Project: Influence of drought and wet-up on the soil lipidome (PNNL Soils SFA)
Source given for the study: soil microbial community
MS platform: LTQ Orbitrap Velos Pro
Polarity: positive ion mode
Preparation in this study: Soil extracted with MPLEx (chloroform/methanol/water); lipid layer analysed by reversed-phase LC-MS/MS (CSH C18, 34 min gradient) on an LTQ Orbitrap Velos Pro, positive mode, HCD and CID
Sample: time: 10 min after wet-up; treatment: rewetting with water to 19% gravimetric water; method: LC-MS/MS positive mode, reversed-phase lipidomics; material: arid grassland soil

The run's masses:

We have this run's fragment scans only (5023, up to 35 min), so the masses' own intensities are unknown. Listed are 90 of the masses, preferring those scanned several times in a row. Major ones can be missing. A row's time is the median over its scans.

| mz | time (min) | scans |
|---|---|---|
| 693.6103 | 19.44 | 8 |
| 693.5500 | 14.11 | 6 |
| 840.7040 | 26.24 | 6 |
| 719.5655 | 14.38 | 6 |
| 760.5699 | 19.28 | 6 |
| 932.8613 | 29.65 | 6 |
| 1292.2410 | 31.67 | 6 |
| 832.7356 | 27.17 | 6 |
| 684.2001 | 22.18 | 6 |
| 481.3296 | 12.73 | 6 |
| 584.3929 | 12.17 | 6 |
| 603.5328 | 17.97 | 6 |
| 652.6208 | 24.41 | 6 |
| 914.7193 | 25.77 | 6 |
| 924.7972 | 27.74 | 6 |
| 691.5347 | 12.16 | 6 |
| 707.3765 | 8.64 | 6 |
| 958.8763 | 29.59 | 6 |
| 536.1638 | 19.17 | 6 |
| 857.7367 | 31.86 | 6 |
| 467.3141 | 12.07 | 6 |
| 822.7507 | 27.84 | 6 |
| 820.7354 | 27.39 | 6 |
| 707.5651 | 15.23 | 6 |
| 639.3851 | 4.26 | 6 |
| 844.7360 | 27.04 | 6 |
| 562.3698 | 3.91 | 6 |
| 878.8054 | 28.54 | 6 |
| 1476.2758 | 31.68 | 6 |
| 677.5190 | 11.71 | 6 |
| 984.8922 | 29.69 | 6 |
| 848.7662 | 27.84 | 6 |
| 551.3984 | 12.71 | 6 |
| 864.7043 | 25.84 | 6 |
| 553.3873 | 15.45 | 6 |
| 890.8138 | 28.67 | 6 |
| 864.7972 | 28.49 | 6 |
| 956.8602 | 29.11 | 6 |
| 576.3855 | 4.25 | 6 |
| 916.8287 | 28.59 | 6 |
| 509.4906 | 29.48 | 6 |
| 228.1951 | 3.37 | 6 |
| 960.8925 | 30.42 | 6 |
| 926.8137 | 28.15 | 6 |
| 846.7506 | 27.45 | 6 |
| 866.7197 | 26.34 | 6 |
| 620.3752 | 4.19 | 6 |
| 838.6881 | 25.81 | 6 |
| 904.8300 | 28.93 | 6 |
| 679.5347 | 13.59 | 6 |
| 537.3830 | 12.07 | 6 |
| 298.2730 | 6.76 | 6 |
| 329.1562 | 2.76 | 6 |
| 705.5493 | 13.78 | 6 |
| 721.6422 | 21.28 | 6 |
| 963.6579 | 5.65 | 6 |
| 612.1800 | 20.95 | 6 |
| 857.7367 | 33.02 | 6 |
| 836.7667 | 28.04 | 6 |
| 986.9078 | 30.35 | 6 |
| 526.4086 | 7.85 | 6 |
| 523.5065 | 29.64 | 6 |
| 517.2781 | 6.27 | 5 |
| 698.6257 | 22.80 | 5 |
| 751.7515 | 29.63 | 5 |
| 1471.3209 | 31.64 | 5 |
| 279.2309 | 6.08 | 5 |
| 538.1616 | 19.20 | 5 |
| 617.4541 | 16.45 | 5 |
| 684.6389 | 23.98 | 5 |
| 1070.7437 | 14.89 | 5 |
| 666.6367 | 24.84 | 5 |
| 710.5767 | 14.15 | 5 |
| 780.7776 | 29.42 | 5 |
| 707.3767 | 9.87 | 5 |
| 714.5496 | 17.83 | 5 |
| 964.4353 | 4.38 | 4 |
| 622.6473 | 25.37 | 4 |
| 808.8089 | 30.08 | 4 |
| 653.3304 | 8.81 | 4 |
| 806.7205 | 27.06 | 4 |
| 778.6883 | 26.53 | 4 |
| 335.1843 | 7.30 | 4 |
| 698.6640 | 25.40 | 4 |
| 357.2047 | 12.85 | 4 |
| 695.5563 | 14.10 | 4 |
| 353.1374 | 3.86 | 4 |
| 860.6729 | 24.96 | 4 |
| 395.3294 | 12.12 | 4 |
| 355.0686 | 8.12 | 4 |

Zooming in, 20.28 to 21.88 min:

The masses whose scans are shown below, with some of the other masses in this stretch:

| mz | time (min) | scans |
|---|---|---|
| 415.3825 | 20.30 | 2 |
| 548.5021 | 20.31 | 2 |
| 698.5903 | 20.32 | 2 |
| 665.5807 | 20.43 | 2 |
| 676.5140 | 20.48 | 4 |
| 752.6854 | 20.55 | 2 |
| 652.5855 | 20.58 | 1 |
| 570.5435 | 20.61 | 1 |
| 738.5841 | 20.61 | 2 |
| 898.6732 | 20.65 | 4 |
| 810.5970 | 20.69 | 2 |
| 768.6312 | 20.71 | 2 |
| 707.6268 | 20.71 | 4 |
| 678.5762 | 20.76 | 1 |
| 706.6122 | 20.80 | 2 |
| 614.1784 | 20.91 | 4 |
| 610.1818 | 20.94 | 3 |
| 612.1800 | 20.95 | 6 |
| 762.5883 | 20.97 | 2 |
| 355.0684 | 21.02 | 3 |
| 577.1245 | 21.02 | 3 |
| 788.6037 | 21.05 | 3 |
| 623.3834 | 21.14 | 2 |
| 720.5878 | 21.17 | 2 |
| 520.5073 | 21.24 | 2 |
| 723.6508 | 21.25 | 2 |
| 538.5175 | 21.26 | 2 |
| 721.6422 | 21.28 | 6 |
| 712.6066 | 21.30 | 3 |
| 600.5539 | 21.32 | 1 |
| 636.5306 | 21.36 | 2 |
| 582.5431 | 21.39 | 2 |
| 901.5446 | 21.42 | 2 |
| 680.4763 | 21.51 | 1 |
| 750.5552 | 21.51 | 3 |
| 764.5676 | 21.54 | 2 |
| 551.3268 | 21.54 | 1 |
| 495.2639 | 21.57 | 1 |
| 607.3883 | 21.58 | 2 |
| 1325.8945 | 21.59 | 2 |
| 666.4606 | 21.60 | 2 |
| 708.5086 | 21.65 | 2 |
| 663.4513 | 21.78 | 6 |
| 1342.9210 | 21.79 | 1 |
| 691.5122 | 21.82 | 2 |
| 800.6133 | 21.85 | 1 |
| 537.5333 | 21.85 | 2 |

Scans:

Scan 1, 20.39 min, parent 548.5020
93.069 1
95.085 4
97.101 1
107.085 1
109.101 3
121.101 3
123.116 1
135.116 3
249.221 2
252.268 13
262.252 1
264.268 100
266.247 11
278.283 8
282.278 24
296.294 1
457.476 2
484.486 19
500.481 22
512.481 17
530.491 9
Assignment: Level 3: Cer 18:1;O2/17:2 | C35H65NO3 | [M+H]+. Double-bond positions are not determined.
Annotated peaks:
  95.085 C7H11+
  252.268 C17H34N+
  264.268 C18H34N+
  266.247 C17H32NO+
  278.283 C19H36N+
  282.278 C18H36NO+
  484.486 C34H62N+ (loss of CH2O2 + H2O)
  500.481 C34H62NO+ (loss of CH4O2)
  512.481 C35H62NO+ (loss of 2 H2O)
  530.491 C35H64NO2+ (loss of H2O)

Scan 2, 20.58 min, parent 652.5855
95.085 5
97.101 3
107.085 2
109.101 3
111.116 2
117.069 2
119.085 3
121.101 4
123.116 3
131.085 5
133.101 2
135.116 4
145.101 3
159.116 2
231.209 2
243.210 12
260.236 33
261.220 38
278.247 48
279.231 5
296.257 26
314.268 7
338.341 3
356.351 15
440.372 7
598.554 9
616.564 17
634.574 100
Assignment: Likely formula C40H77NO5 ([M+H]+, ion C40H78NO5+).
Annotated peaks:
  95.085 C7H11+
  121.101 C9H13+
  131.085 C10H11+
  135.116 C10H15+
  243.210 C18H27+
  260.236 C18H30N+
  261.220 C18H29O+
  278.247 C18H32NO+
  279.231 C18H31O2+
  296.257 C18H34NO2+
  314.268 C18H36NO3+
  356.351 C22H46NO2+
  440.372 C26H50NO4+
  598.554 C40H72NO2+ (loss of 3 H2O)
  616.564 C40H74NO3+ (loss of 2 H2O)
  634.574 C40H76NO4+ (loss of H2O)

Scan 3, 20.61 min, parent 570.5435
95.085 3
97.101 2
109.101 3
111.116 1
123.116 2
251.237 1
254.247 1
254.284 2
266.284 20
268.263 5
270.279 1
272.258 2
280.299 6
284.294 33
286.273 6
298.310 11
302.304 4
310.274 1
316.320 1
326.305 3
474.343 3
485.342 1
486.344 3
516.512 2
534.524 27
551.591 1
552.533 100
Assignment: Likely formula C35H71NO4 ([M+H]+, ion C35H72NO4+).
Annotated peaks:
  266.284 C18H36N+
  268.263 C17H34NO+
  280.299 C19H38N+
  284.294 C18H38NO+
  286.273 C17H36NO2+
  298.310 C19H40NO+
  534.524 C35H68NO2+ (loss of 2 H2O)
  552.533 C35H70NO3+ (loss of H2O)

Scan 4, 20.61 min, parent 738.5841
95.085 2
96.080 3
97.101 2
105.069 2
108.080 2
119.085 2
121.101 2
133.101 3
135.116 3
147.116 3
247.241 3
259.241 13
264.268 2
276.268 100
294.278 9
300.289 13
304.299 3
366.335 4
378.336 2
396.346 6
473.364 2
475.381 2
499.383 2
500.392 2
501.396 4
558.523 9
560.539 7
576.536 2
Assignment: Likely formula C43H79NO8 ([M+H]+, ion C43H80NO8+). Class: Sphingolipids.
Annotated peaks:
  259.241 C19H31+
  276.268 C19H34N+
  294.278 C19H36NO+
  300.289 C18H38NO2+
  366.335 C23H44NO2+
  396.346 C24H46NO3+
  558.523 C37H68NO2+ (loss of C6H12O6)
  560.539 C37H70NO2+ (loss of C6H10O6)

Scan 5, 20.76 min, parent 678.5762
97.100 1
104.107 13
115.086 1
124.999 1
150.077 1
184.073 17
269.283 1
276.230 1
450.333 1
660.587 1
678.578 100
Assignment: Likely formula C38H80NO6P ([M+H]+, ion C38H81NO6P+). Class: Glycerophospholipids.
Annotated peaks:
  104.107 C5H14NO+
  184.073 C5H15NO4P+
  678.578 precursor

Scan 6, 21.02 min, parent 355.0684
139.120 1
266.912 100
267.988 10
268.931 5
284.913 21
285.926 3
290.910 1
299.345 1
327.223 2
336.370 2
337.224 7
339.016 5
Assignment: Likely siloxane background ion. A better scan would help confirm this.

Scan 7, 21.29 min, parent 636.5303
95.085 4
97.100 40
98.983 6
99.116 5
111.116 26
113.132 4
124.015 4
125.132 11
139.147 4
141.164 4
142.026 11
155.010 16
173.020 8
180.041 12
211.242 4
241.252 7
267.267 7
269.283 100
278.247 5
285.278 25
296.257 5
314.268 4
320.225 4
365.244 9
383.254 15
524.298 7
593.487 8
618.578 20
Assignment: Lipid PE O-30:0 (C35H74NO6P, [M+H]+); chains and positions are not fixed.
Annotated peaks:
  97.100 C7H13+
  98.983 H4O4P+
  99.116 C7H15+
  111.116 C8H15+
  113.132 C8H17+
  125.132 C9H17+
  142.026 C2H9NO4P+
  155.010 C3H8O5P+
  173.020 C3H10O6P+
  180.041 C5H11NO4P+
  241.252 C16H33O+
  267.267 C18H35O+
  269.283 C18H37O+
  278.247 C18H32NO+
  285.278 C18H37O2+
  296.257 C18H34NO2+
  365.244 C18H38O5P+
  383.254 C18H40O6P+
  593.487 C33H70O6P+ (loss of C2H5N)

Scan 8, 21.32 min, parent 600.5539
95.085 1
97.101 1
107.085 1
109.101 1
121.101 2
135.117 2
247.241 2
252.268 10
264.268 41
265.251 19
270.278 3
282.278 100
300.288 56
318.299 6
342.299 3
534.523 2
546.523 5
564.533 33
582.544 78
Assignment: Likely formula C36H73NO5 ([M+H]+, ion C36H74NO5+).
Annotated peaks:
  252.268 C17H34N+
  264.268 C18H34N+
  265.251 C18H33O+
  282.278 C18H36NO+
  300.288 C18H38NO2+
  318.299 C18H40NO3+
  546.523 C36H68NO2+ (loss of 3 H2O)
  564.533 C36H70NO3+ (loss of 2 H2O)
  582.544 C36H72NO4+ (loss of H2O)

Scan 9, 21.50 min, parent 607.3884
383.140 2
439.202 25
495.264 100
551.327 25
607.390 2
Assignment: Likely formula C38H55O4P ([M+H]+, ion C38H56O4P+). Class: Organic phosphoric acids and derivatives.
Chance of each structure for C38H55O4P [M+H]+:
  CC(C)(C)c1ccc(OP(=O)(Oc2ccc(C(C)(C)C)cc2C(C)(C)C)Oc2ccc(C(C)(C)C)cc2C(C)(C)C)cc1 (in silico), p=16%
  (2-tert-butylphenyl) bis(2,4-ditert-butylphenyl) phosphate, CC(C)(C)c1ccc(OP(=O)(Oc2ccccc2C(C)(C)C)Oc2ccc(C(C)(C)C)cc2C(C)(C)C)c(C(C)(C)C)c1, p=4%
  other, p=80%
Annotated peaks:
  439.202 C26H32O4P+ (loss of C12H24)
  495.264 C30H40O4P+ (loss of C8H16)
  551.327 C34H48O4P+ (loss of C4H8)
  607.390 precursor

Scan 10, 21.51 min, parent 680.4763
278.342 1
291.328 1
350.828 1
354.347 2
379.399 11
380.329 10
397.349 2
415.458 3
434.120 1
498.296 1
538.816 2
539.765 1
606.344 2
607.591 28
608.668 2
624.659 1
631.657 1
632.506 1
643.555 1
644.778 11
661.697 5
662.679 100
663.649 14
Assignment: Tentative composition C42H67NO4P+. This ion alone may not settle the call. Much of the strong signal is not assigned to this ion.

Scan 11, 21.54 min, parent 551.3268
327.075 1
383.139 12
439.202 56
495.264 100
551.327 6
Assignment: Likely formula C34H47O4P ([M+H]+, ion C34H48O4P+).
Chance of each structure for C34H47O4P [M+H]+:
  bis(2,4-ditert-butylphenyl) phenyl phosphate, CC(C)(C)c1ccc(OP(=O)(Oc2ccccc2)Oc2ccc(C(C)(C)C)cc2C(C)(C)C)c(C(C)(C)C)c1, p=28%
  CC(C)(C)c1ccc(OP(=O)(Oc2ccc(C(C)(C)C)cc2)Oc2ccc(C(C)(C)C)cc2C(C)(C)C)cc1 (in silico), p=3%
  other, p=69%
Annotated peaks:
  383.139 C22H24O4P+ (loss of C12H24)
  439.202 C26H32O4P+ (loss of C8H16)
  495.264 C30H40O4P+ (loss of C4H8)
  551.327 precursor

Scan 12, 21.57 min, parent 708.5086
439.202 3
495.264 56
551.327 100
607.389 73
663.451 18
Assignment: Mass differences fit C2H7N to 663.451. Candidate ion formulas, none certain: C44H71NO4P+, score 0.14.

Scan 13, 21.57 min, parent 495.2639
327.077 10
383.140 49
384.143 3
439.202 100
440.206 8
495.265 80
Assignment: [M+H]+ of C30H39O4P; best candidate, uncertain: tris(4-tert-butylphenyl) phosphate, CC(C)(C)c1ccc(OP(=O)(Oc2ccc(C(C)(C)C)cc2)Oc2ccc(C(C)(C)C)cc2)cc1. Class: Organic phosphoric acids and derivatives.
Chance of each structure for C30H39O4P [M+H]+:
  tris(4-tert-butylphenyl) phosphate, CC(C)(C)c1ccc(OP(=O)(Oc2ccc(C(C)(C)C)cc2)Oc2ccc(C(C)(C)C)cc2)cc1, p=54%
  Tris(tert-butylphenyl) phosphate, CC(C)(C)c1ccccc1OP(=O)(Oc1ccccc1C(C)(C)C)Oc1ccccc1C(C)(C)C, p=9%
  tris[4-(2-methylpropyl)phenyl] phosphate, CC(C)Cc1ccc(OP(=O)(Oc2ccc(CC(C)C)cc2)Oc2ccc(CC(C)C)cc2)cc1, p=6%
  other, p=31%
Annotated peaks:
  327.077 C18H16O4P+ (loss of C12H24)
  383.140 C22H24O4P+ (loss of C8H16)
  439.202 C26H32O4P+ (loss of C4H8)
  495.265 precursor

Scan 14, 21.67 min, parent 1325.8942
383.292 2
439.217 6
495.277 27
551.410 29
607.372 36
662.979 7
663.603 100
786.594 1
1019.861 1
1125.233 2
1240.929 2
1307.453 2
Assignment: Tentative composition C84H127O8P2+. This ion alone may not settle the call. Much of the strong signal is not assigned to this ion.

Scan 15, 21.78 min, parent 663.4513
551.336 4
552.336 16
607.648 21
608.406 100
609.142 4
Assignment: Composition C42H64O4P+; not identified further. A better scan would help confirm this. Much of the strong signal is not assigned to this ion.

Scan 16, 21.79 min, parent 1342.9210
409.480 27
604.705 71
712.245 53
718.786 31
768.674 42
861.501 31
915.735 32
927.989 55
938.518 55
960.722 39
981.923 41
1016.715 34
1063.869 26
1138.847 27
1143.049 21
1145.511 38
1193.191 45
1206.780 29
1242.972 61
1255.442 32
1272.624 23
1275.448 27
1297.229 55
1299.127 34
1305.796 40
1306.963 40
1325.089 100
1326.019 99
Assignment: Composition C84H130NO8P2+; not identified further. This ion alone may not settle the call.

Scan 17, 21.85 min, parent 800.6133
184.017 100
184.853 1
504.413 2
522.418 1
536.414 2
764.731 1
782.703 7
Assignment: Tentative composition C45H87NO8P+. A better scan would help confirm this.

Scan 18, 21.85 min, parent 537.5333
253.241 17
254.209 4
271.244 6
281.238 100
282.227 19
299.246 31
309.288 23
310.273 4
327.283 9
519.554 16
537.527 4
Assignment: Composition C34H69N2O2+; not identified further. A better scan would help confirm this.

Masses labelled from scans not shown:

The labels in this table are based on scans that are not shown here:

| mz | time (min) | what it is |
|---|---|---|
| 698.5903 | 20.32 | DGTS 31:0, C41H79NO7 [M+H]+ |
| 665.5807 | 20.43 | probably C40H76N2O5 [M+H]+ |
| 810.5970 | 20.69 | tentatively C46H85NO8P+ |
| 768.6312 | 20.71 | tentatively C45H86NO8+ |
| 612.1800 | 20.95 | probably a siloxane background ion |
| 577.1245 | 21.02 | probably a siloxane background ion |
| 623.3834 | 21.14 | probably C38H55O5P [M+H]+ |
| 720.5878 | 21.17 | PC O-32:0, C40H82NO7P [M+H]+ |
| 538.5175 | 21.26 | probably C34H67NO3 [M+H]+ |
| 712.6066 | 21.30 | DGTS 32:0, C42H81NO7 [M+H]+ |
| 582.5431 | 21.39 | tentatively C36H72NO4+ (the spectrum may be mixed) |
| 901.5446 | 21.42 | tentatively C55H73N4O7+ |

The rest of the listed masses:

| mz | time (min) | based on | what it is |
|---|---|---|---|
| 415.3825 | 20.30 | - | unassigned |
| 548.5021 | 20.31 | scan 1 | Cer 18:1;O2/17:2, C35H65NO3 [M+H]+ |
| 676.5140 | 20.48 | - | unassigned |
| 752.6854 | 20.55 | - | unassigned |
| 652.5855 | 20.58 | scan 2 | probably C40H77NO5 [M+H]+ |
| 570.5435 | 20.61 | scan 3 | probably C35H71NO4 [M+H]+ |
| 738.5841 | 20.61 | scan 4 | probably C43H79NO8 [M+H]+ |
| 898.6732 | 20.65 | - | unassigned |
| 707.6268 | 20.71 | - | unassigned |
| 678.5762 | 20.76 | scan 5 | probably C38H80NO6P [M+H]+ |
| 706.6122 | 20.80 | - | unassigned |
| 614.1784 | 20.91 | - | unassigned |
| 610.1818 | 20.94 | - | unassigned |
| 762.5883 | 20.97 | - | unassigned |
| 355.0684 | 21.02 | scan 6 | probably a siloxane background ion |
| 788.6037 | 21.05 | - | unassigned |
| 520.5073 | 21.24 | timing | probably [M+H-H2O]+ of the molecule that gives 538.5175 (C34H67NO3) |
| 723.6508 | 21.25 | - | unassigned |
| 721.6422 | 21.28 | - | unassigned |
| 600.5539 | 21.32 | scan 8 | probably C36H73NO5 [M+H]+ |
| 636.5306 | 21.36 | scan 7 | PE O-30:0, C35H74NO6P [M+H]+ |
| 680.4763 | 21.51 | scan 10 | tentatively C42H67NO4P+ (the spectrum may be mixed) |
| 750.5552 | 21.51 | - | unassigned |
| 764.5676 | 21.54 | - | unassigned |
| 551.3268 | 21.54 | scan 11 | probably C34H47O4P [M+H]+ |
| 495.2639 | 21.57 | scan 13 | tentatively tris(4-tert-butylphenyl) phosphate, C30H39O4P [M+H]+, usually a lab contaminant |
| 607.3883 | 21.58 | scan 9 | probably C38H55O4P [M+H]+ |
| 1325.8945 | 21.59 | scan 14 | tentatively C84H127O8P2+ (the spectrum may be mixed) |
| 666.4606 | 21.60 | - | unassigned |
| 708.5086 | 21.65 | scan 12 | unassigned |
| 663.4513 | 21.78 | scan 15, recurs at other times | probably C42H64O4P+ (the spectrum may be mixed) (perhaps background, or a peak's tail) |
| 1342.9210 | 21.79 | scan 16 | probably C84H130NO8P2+ |
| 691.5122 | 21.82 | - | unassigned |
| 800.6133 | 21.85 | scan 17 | tentatively C45H87NO8P+ |
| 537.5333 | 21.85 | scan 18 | probably C34H69N2O2+ |

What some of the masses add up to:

- At 21.26 min, 2 masses probably come from one molecule, C34H67NO3: 538.5175 [M+H]+ and 520.5073 [M+H-H2O]+.